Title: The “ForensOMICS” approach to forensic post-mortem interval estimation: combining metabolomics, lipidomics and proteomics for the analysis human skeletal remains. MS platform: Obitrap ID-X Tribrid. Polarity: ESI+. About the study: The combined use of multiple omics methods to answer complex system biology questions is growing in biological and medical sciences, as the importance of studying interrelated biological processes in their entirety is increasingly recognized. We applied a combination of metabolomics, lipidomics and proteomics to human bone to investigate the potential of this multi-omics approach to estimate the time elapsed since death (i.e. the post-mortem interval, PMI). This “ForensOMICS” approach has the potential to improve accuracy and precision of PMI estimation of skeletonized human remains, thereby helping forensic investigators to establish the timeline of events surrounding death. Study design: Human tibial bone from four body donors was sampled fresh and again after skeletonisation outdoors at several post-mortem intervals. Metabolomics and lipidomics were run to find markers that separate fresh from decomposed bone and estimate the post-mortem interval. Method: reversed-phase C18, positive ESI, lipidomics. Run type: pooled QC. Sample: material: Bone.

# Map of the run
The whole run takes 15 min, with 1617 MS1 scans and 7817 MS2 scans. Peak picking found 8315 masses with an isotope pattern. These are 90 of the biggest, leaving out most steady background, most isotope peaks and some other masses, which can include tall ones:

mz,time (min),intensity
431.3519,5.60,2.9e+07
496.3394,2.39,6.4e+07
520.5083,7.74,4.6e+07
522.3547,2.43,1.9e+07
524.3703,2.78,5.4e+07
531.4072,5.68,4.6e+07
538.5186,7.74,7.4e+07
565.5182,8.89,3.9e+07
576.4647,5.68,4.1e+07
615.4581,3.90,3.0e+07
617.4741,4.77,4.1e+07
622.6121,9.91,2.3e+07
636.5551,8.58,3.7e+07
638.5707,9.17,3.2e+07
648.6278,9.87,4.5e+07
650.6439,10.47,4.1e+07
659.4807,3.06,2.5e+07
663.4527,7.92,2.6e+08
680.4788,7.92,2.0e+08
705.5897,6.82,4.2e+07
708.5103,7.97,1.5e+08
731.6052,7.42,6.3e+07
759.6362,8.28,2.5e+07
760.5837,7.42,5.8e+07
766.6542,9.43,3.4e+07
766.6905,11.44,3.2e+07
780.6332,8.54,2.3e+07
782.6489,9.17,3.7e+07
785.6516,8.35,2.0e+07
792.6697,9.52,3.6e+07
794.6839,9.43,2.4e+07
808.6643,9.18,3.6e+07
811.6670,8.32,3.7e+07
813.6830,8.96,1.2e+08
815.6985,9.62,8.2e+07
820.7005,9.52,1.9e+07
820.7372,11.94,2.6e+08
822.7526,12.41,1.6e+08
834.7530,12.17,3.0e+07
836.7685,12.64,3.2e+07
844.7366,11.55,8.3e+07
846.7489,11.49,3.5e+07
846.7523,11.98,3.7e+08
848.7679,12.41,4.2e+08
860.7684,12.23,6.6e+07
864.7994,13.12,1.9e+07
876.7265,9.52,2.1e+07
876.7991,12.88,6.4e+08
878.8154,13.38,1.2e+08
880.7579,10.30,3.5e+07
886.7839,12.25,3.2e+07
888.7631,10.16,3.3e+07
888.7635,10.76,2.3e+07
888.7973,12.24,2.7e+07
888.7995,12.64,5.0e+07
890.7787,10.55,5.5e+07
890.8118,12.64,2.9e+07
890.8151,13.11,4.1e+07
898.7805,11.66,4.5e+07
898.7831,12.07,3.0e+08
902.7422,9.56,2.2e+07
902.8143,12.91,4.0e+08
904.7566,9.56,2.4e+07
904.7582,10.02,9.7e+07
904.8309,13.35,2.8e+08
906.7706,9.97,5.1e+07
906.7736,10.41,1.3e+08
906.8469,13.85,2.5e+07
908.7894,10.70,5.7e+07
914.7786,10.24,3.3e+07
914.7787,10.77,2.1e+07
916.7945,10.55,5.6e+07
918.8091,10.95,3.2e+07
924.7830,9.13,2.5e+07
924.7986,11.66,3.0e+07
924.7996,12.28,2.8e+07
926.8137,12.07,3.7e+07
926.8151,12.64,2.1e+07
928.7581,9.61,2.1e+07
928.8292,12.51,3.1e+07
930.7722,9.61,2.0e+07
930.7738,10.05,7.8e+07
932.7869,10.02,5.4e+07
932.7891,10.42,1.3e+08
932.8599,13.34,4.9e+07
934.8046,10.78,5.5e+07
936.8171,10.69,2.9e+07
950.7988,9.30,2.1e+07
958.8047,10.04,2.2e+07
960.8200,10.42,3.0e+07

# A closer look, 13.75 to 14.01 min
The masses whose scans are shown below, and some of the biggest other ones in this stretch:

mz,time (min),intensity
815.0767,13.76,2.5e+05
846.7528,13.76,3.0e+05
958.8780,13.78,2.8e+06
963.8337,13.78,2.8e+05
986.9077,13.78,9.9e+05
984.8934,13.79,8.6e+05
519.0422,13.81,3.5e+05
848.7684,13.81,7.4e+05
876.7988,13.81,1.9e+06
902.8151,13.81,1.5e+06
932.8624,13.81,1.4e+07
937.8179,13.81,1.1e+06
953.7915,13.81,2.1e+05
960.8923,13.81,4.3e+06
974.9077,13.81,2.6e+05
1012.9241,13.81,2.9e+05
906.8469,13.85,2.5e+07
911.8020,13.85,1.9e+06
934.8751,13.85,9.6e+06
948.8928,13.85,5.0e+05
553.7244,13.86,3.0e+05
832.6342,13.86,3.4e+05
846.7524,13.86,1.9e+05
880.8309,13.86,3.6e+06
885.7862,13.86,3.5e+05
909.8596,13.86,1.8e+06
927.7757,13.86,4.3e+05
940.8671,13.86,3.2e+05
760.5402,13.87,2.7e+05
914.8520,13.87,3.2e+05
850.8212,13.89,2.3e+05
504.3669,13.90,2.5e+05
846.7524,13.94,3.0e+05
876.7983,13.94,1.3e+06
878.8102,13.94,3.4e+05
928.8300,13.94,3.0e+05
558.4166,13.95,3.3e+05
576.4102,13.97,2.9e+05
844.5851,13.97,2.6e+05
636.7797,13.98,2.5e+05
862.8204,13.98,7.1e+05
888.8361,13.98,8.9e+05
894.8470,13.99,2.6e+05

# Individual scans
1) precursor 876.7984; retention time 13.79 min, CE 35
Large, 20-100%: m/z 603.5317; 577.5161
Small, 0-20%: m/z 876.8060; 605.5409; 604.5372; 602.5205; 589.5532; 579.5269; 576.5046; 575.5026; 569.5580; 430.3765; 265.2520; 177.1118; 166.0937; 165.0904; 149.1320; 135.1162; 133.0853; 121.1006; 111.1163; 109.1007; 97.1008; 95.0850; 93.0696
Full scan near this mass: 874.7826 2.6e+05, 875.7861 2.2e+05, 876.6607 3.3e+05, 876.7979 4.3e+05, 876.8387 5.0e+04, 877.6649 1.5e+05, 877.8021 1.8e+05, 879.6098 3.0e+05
triacylglycerol; TG 52:2; C55H102O6; [M+NH4]+. Sum composition; the individual chains are not resolved.
Peak formulas, by exact mass:
m/z 876.8060 C55H106NO6+ precursor
m/z 603.5317 C39H71O4+
m/z 589.5532 C39H73O3+
m/z 577.5161 C37H69O4+
m/z 265.2520 C18H33O+
m/z 165.0904 C10H13O2+
m/z 121.1006 C9H13+
m/z 95.0850 C7H11+

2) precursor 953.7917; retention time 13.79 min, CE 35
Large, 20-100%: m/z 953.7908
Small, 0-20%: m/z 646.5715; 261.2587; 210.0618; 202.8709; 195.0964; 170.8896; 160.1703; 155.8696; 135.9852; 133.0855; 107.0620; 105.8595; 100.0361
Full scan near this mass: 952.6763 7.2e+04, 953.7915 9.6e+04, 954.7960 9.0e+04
Tentative composition C59H110KO6+. This ion alone may not settle the call.

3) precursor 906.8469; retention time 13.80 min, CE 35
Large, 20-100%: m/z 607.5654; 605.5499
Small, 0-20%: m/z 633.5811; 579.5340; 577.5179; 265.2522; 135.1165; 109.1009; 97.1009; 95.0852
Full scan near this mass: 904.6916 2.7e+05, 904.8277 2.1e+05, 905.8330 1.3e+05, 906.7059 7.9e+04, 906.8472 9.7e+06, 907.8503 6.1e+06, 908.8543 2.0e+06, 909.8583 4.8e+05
triacylglycerol; TG 54:1; C57H108O6; [M+NH4]+.
Peak formulas, by exact mass:
m/z 633.5811 C41H77O4+
m/z 607.5654 C39H75O4+
m/z 605.5499 C39H73O4+
m/z 579.5340 C37H71O4+
m/z 577.5179 C37H69O4+
m/z 109.1009 C8H13+
m/z 95.0852 C7H11+

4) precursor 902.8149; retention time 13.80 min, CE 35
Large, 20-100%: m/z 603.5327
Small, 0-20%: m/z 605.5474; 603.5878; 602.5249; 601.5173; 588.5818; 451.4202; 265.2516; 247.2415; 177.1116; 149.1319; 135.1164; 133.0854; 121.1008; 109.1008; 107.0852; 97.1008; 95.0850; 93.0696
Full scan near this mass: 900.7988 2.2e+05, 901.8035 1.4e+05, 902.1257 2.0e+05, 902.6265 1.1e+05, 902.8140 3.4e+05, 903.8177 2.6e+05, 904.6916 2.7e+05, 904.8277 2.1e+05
Tentative composition C57H108NO6+.
Peak formulas, by exact mass:
m/z 605.5474 C39H73O4+
m/z 603.5327 C39H71O4+
m/z 601.5173 C39H69O4+
m/z 265.2516 C18H33O+
m/z 135.1164 C10H15+
m/z 95.0850 C7H11+

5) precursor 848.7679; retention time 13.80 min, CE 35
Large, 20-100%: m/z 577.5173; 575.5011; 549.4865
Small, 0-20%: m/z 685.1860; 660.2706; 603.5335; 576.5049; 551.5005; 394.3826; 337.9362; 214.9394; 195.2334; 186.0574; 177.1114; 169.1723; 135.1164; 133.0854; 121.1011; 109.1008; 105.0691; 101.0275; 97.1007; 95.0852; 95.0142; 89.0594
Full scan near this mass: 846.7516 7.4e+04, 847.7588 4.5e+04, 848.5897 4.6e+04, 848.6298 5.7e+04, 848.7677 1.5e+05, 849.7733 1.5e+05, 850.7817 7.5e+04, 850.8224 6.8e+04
Lipid: TG 50:2 (C53H98O6, [M+NH4]+).
Peak formulas, by exact mass:
m/z 603.5335 C39H71O4+
m/z 577.5173 C37H69O4+
m/z 575.5011 C37H67O4+
m/z 551.5005 C35H67O4+
m/z 549.4865 C35H65O4+
m/z 135.1164 C10H15+
m/z 121.1011 C9H13+
m/z 109.1008 C8H13+
m/z 97.1007 C7H13+
m/z 95.0852 C7H11+

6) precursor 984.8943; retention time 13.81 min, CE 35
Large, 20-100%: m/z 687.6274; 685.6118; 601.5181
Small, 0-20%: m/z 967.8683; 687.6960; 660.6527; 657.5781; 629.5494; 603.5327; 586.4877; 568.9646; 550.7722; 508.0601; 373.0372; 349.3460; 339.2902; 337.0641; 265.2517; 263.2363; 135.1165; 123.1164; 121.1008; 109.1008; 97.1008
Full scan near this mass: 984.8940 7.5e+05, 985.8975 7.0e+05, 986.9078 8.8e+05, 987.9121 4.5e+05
Lipid: TG 60:4 (C63H114O6, [M+NH4]+).
Peak formulas, by exact mass:
m/z 967.8683 C63H115O6+ loss of NH3
m/z 687.6274 C45H83O4+
m/z 685.6118 C45H81O4+
m/z 657.5781 C43H77O4+
m/z 629.5494 C41H73O4+
m/z 603.5327 C39H71O4+
m/z 601.5181 C39H69O4+
m/z 349.3460 C24H45O+
m/z 265.2517 C18H33O+
m/z 263.2363 C18H31O+
m/z 121.1008 C9H13+
m/z 109.1008 C8H13+
m/z 97.1008 C7H13+

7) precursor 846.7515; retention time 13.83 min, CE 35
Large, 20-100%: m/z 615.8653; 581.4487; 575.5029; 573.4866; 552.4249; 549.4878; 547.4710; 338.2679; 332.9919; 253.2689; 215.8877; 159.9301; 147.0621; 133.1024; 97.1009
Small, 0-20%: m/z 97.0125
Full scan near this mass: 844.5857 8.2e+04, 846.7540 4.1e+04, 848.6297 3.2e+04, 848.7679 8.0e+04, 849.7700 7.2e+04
Composition C53H100NO6+; not identified further. (p = 1.00). Likely class: Glycerolipids.
Peak formulas, by exact mass:
m/z 575.5029 C37H67O4+
m/z 573.4866 C37H65O4+
m/z 552.4249 C32H58NO6+
m/z 549.4878 C35H65O4+
m/z 547.4710 C35H63O4+
m/z 338.2679 C20H36NO3+
m/z 97.1009 C7H13+

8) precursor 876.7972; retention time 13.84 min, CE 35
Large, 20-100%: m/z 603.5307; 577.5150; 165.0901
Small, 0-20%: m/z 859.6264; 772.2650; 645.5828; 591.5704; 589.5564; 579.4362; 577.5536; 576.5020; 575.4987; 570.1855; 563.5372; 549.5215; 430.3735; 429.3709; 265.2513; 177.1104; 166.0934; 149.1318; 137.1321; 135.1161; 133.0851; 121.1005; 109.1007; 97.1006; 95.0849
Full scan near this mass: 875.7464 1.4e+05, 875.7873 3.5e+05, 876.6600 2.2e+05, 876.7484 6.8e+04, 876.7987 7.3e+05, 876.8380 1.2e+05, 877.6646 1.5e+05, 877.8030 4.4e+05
[M+NH4]+ of TG 52:2, C55H102O6 (rule-based lipid annotation).
Peak formulas, by exact mass:
m/z 603.5307 C39H71O4+
m/z 577.5536 C38H73O3+
m/z 577.5150 C37H69O4+
m/z 563.5372 C37H71O3+
m/z 429.3709 C29H49O2+
m/z 265.2513 C18H33O+
m/z 165.0901 C10H13O2+
m/z 97.1006 C7H13+
m/z 95.0849 C7H11+

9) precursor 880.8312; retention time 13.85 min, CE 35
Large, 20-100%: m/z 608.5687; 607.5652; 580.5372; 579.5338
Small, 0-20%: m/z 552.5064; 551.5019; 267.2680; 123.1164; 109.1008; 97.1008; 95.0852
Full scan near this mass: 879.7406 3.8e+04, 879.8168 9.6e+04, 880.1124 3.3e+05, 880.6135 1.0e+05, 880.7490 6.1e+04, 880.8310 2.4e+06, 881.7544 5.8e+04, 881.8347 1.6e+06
triacylglycerol; TG 52:0; C55H106O6; [M+NH4]+.
Peak formulas, by exact mass:
m/z 607.5652 C39H75O4+
m/z 579.5338 C37H71O4+
m/z 109.1008 C8H13+
m/z 95.0852 C7H11+

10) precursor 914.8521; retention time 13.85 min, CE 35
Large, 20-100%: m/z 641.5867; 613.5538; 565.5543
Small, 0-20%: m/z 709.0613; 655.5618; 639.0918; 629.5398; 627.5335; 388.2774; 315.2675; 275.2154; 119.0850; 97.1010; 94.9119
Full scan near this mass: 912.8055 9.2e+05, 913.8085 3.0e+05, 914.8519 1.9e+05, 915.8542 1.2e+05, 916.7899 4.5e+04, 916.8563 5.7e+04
Tentative composition C59H112NO5+.
Peak formulas, by exact mass:
m/z 641.5867 C43H77O3+
m/z 613.5538 C41H73O3+
m/z 565.5543 C37H73O3+
m/z 315.2675 C22H35O+

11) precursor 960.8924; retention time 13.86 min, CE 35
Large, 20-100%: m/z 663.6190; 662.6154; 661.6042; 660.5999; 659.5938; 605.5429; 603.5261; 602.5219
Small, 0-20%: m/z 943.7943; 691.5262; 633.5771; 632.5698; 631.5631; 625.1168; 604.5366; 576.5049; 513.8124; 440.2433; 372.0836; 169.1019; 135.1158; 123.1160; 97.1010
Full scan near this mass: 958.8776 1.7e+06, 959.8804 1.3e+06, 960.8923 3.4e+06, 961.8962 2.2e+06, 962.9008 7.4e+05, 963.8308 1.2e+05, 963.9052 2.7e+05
triacylglycerol; TG 58:2; C61H114O6; [M+NH4]+.
Peak formulas, by exact mass:
m/z 659.5938 C43H79O4+
m/z 633.5771 C41H77O4+
m/z 632.5698 C41H76O4+•
m/z 631.5631 C41H75O4+
m/z 135.1158 C10H15+
m/z 123.1160 C9H15+
m/z 97.1010 C7H13+

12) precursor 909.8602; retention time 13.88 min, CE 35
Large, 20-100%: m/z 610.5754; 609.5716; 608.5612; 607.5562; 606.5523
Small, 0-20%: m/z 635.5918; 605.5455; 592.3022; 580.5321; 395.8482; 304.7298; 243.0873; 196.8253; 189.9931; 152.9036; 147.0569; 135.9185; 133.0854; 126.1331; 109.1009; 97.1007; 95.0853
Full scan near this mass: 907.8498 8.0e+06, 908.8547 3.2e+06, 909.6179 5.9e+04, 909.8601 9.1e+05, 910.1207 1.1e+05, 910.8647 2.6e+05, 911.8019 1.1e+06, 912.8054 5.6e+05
Low-mass fragments fit 133.0854 C6H13O3+, 109.1009 C8H13+, 97.1007 C7H13+, 95.0853 C7H11+. No formula scored well. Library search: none.

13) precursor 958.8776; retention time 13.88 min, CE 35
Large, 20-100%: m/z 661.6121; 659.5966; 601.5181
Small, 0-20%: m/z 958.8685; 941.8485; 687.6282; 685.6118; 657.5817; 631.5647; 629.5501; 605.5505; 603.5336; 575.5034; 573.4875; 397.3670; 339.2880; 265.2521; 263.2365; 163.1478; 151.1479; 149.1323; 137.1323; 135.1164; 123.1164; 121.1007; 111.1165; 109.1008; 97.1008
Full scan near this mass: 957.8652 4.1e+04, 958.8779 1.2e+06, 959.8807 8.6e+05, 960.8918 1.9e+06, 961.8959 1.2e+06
[M+NH4]+ of TG 58:3, C61H112O6 (rule-based lipid annotation).
Peak formulas, by exact mass:
m/z 958.8685 C61H116NO6+ precursor
m/z 687.6282 C45H83O4+
m/z 685.6118 C45H81O4+
m/z 661.6121 C43H81O4+
m/z 659.5966 C43H79O4+
m/z 657.5817 C43H77O4+
m/z 631.5647 C41H75O4+
m/z 629.5501 C41H73O4+
m/z 603.5336 C39H71O4+
m/z 601.5181 C39H69O4+
m/z 575.5034 C37H67O4+
m/z 265.2521 C18H33O+
m/z 263.2365 C18H31O+
m/z 135.1164 C10H15+
m/z 121.1007 C9H13+
m/z 109.1008 C8H13+

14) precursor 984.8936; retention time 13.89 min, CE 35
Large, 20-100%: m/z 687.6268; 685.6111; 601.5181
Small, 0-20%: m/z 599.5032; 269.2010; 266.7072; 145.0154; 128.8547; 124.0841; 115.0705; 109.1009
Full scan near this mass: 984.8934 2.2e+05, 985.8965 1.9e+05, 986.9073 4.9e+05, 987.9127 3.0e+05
Lipid: TG 60:4 (C63H114O6, [M+NH4]+).
Peak formulas, by exact mass:
m/z 687.6268 C45H83O4+
m/z 685.6111 C45H81O4+
m/z 601.5181 C39H69O4+
m/z 599.5032 C39H67O4+
m/z 109.1009 C8H13+

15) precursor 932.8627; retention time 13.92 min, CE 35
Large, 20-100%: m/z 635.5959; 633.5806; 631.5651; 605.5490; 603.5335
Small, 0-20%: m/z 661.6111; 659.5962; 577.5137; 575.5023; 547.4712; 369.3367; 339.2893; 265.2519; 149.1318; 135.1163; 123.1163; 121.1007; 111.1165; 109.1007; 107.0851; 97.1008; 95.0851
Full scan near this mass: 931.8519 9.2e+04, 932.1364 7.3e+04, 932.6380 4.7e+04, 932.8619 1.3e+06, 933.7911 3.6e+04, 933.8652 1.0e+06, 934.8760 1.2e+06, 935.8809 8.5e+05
Comes out with scan 2, and the two masses fit one molecule, C59H110O6, as [M+K]+ there and [M+NH4]+ here. triacylglycerol; TG 56:2; C59H110O6; [M+NH4]+.
Peak formulas, by exact mass:
m/z 661.6111 C43H81O4+
m/z 659.5962 C43H79O4+
m/z 635.5959 C41H79O4+
m/z 633.5806 C41H77O4+
m/z 631.5651 C41H75O4+
m/z 605.5490 C39H73O4+
m/z 603.5335 C39H71O4+
m/z 575.5023 C37H67O4+
m/z 265.2519 C18H33O+
m/z 135.1163 C10H15+
m/z 121.1007 C9H13+
m/z 109.1007 C8H13+
m/z 97.1008 C7H13+
m/z 95.0851 C7H11+

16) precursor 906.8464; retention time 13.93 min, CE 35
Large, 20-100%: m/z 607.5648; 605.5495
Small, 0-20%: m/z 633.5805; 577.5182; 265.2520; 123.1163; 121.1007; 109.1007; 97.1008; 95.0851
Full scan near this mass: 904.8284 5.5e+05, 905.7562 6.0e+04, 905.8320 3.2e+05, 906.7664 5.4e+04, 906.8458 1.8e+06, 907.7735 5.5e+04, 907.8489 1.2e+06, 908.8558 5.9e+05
Lipid: TG 54:1 (C57H108O6, [M+NH4]+).
Peak formulas, by exact mass:
m/z 633.5805 C41H77O4+
m/z 607.5648 C39H75O4+
m/z 605.5495 C39H73O4+
m/z 577.5182 C37H69O4+
m/z 109.1007 C8H13+
m/z 95.0851 C7H11+

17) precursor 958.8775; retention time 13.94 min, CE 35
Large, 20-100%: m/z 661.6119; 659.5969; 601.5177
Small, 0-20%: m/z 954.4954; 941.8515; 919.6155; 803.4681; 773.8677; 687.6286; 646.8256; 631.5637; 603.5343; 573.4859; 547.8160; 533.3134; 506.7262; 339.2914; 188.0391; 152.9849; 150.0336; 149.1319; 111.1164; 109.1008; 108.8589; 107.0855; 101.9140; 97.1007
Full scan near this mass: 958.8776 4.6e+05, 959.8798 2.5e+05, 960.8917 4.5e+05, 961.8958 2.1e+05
Level 3: TG 58:3 | C61H112O6 | [M+NH4]+.
Peak formulas, by exact mass:
m/z 941.8515 C61H113O6+ loss of NH3
m/z 687.6286 C45H83O4+
m/z 661.6119 C43H81O4+
m/z 659.5969 C43H79O4+
m/z 631.5637 C41H75O4+
m/z 603.5343 C39H71O4+
m/z 601.5177 C39H69O4+
m/z 573.4859 C37H65O4+
m/z 149.1319 C11H17+
m/z 111.1164 C8H15+
m/z 109.1008 C8H13+

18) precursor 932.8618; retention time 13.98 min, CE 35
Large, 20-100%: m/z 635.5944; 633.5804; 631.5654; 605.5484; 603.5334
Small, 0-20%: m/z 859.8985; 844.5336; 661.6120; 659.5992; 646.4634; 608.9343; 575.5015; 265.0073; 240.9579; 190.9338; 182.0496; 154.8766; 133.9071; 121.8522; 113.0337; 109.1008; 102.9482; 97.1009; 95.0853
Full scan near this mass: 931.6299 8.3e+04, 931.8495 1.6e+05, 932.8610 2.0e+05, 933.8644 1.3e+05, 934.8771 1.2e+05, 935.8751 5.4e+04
Comes out with scan 2, and the two masses fit one molecule, C59H110O6, as [M+K]+ there and [M+NH4]+ here. Level 3: TG 56:2 | C59H110O6 | [M+NH4]+.
Peak formulas, by exact mass:
m/z 661.6120 C43H81O4+
m/z 635.5944 C41H79O4+
m/z 633.5804 C41H77O4+
m/z 631.5654 C41H75O4+
m/z 605.5484 C39H73O4+
m/z 603.5334 C39H71O4+
m/z 575.5015 C37H67O4+
m/z 109.1008 C8H13+
m/z 97.1009 C7H13+
m/z 95.0853 C7H11+

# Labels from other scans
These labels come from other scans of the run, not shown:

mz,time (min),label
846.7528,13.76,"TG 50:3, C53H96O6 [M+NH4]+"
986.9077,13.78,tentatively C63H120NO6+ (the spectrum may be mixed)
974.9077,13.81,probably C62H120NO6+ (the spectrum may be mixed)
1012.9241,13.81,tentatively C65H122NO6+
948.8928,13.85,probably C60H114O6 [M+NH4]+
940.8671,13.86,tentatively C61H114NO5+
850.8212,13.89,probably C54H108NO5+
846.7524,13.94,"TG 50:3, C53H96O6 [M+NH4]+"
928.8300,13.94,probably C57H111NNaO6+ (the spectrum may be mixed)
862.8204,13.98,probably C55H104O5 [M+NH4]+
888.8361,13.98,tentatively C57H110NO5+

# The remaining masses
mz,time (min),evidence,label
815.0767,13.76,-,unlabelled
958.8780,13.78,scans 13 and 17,"TG 58:3, C61H112O6 [M+NH4]+"
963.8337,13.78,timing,probably [M+Na]+ of the molecule that gives 958.8780 (TG 58:3)
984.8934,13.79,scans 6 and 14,"TG 60:4, C63H114O6 [M+NH4]+"
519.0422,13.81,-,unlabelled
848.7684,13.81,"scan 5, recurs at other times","TG 50:2, C53H98O6 [M+NH4]+ (perhaps background, or a peak's tail)"
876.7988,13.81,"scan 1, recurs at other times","TG 52:2, C55H102O6 [M+NH4]+ (perhaps background, or a peak's tail)"
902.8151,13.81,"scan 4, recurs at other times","tentatively C57H108NO6+ (perhaps background, or a peak's tail)"
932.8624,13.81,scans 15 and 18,"TG 56:2, C59H110O6 [M+NH4]+"
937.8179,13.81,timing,probably [M+Na]+ of the molecule that gives 932.8624 (TG 56:2)
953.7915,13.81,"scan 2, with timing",probably [M+K]+ of the molecule that gives 932.8624 (TG 56:2)
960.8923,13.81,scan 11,"TG 58:2, C61H114O6 [M+NH4]+"
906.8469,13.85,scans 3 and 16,"TG 54:1, C57H108O6 [M+NH4]+"
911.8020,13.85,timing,probably [M+Na]+ of the molecule that gives 906.8469 (TG 54:1)
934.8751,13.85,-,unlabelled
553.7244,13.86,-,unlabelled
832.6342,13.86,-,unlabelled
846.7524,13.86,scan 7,C53H100NO6+
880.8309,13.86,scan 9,"TG 52:0, C55H106O6 [M+NH4]+"
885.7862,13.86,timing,probably [M+Na]+ of the molecule that gives 880.8309 (TG 52:0)
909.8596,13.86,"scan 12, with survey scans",probably an isotope peak of 906.8469
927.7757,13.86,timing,probably [M+K]+ of the molecule that gives 906.8469 (TG 54:1)
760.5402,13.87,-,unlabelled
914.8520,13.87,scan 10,tentatively C59H112NO5+
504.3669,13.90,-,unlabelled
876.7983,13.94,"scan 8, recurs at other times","TG 52:2, C55H102O6 [M+NH4]+ (perhaps background, or a peak's tail)"
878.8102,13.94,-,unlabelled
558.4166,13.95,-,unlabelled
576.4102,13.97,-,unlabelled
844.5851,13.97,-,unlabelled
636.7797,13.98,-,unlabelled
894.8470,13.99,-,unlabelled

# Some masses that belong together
- At 13.78 min, 2 masses probably come from one molecule, TG 58:3 (C61H112O6): 958.8780 [M+NH4]+ and 963.8337 [M+Na]+.
- At 13.81 min, 3 masses probably come from one molecule, TG 56:2 (C59H110O6): 932.8624 [M+NH4]+, 937.8179 [M+Na]+ and 953.7915 [M+K]+.
- At 13.85 min, 3 masses probably come from one molecule, TG 54:1 (C57H108O6): 906.8469 [M+NH4]+, 911.8020 [M+Na]+ and 927.7757 [M+K]+.
- At 13.86 min, 2 masses probably come from one molecule, TG 52:0 (C55H106O6): 880.8309 [M+NH4]+ and 885.7862 [M+Na]+.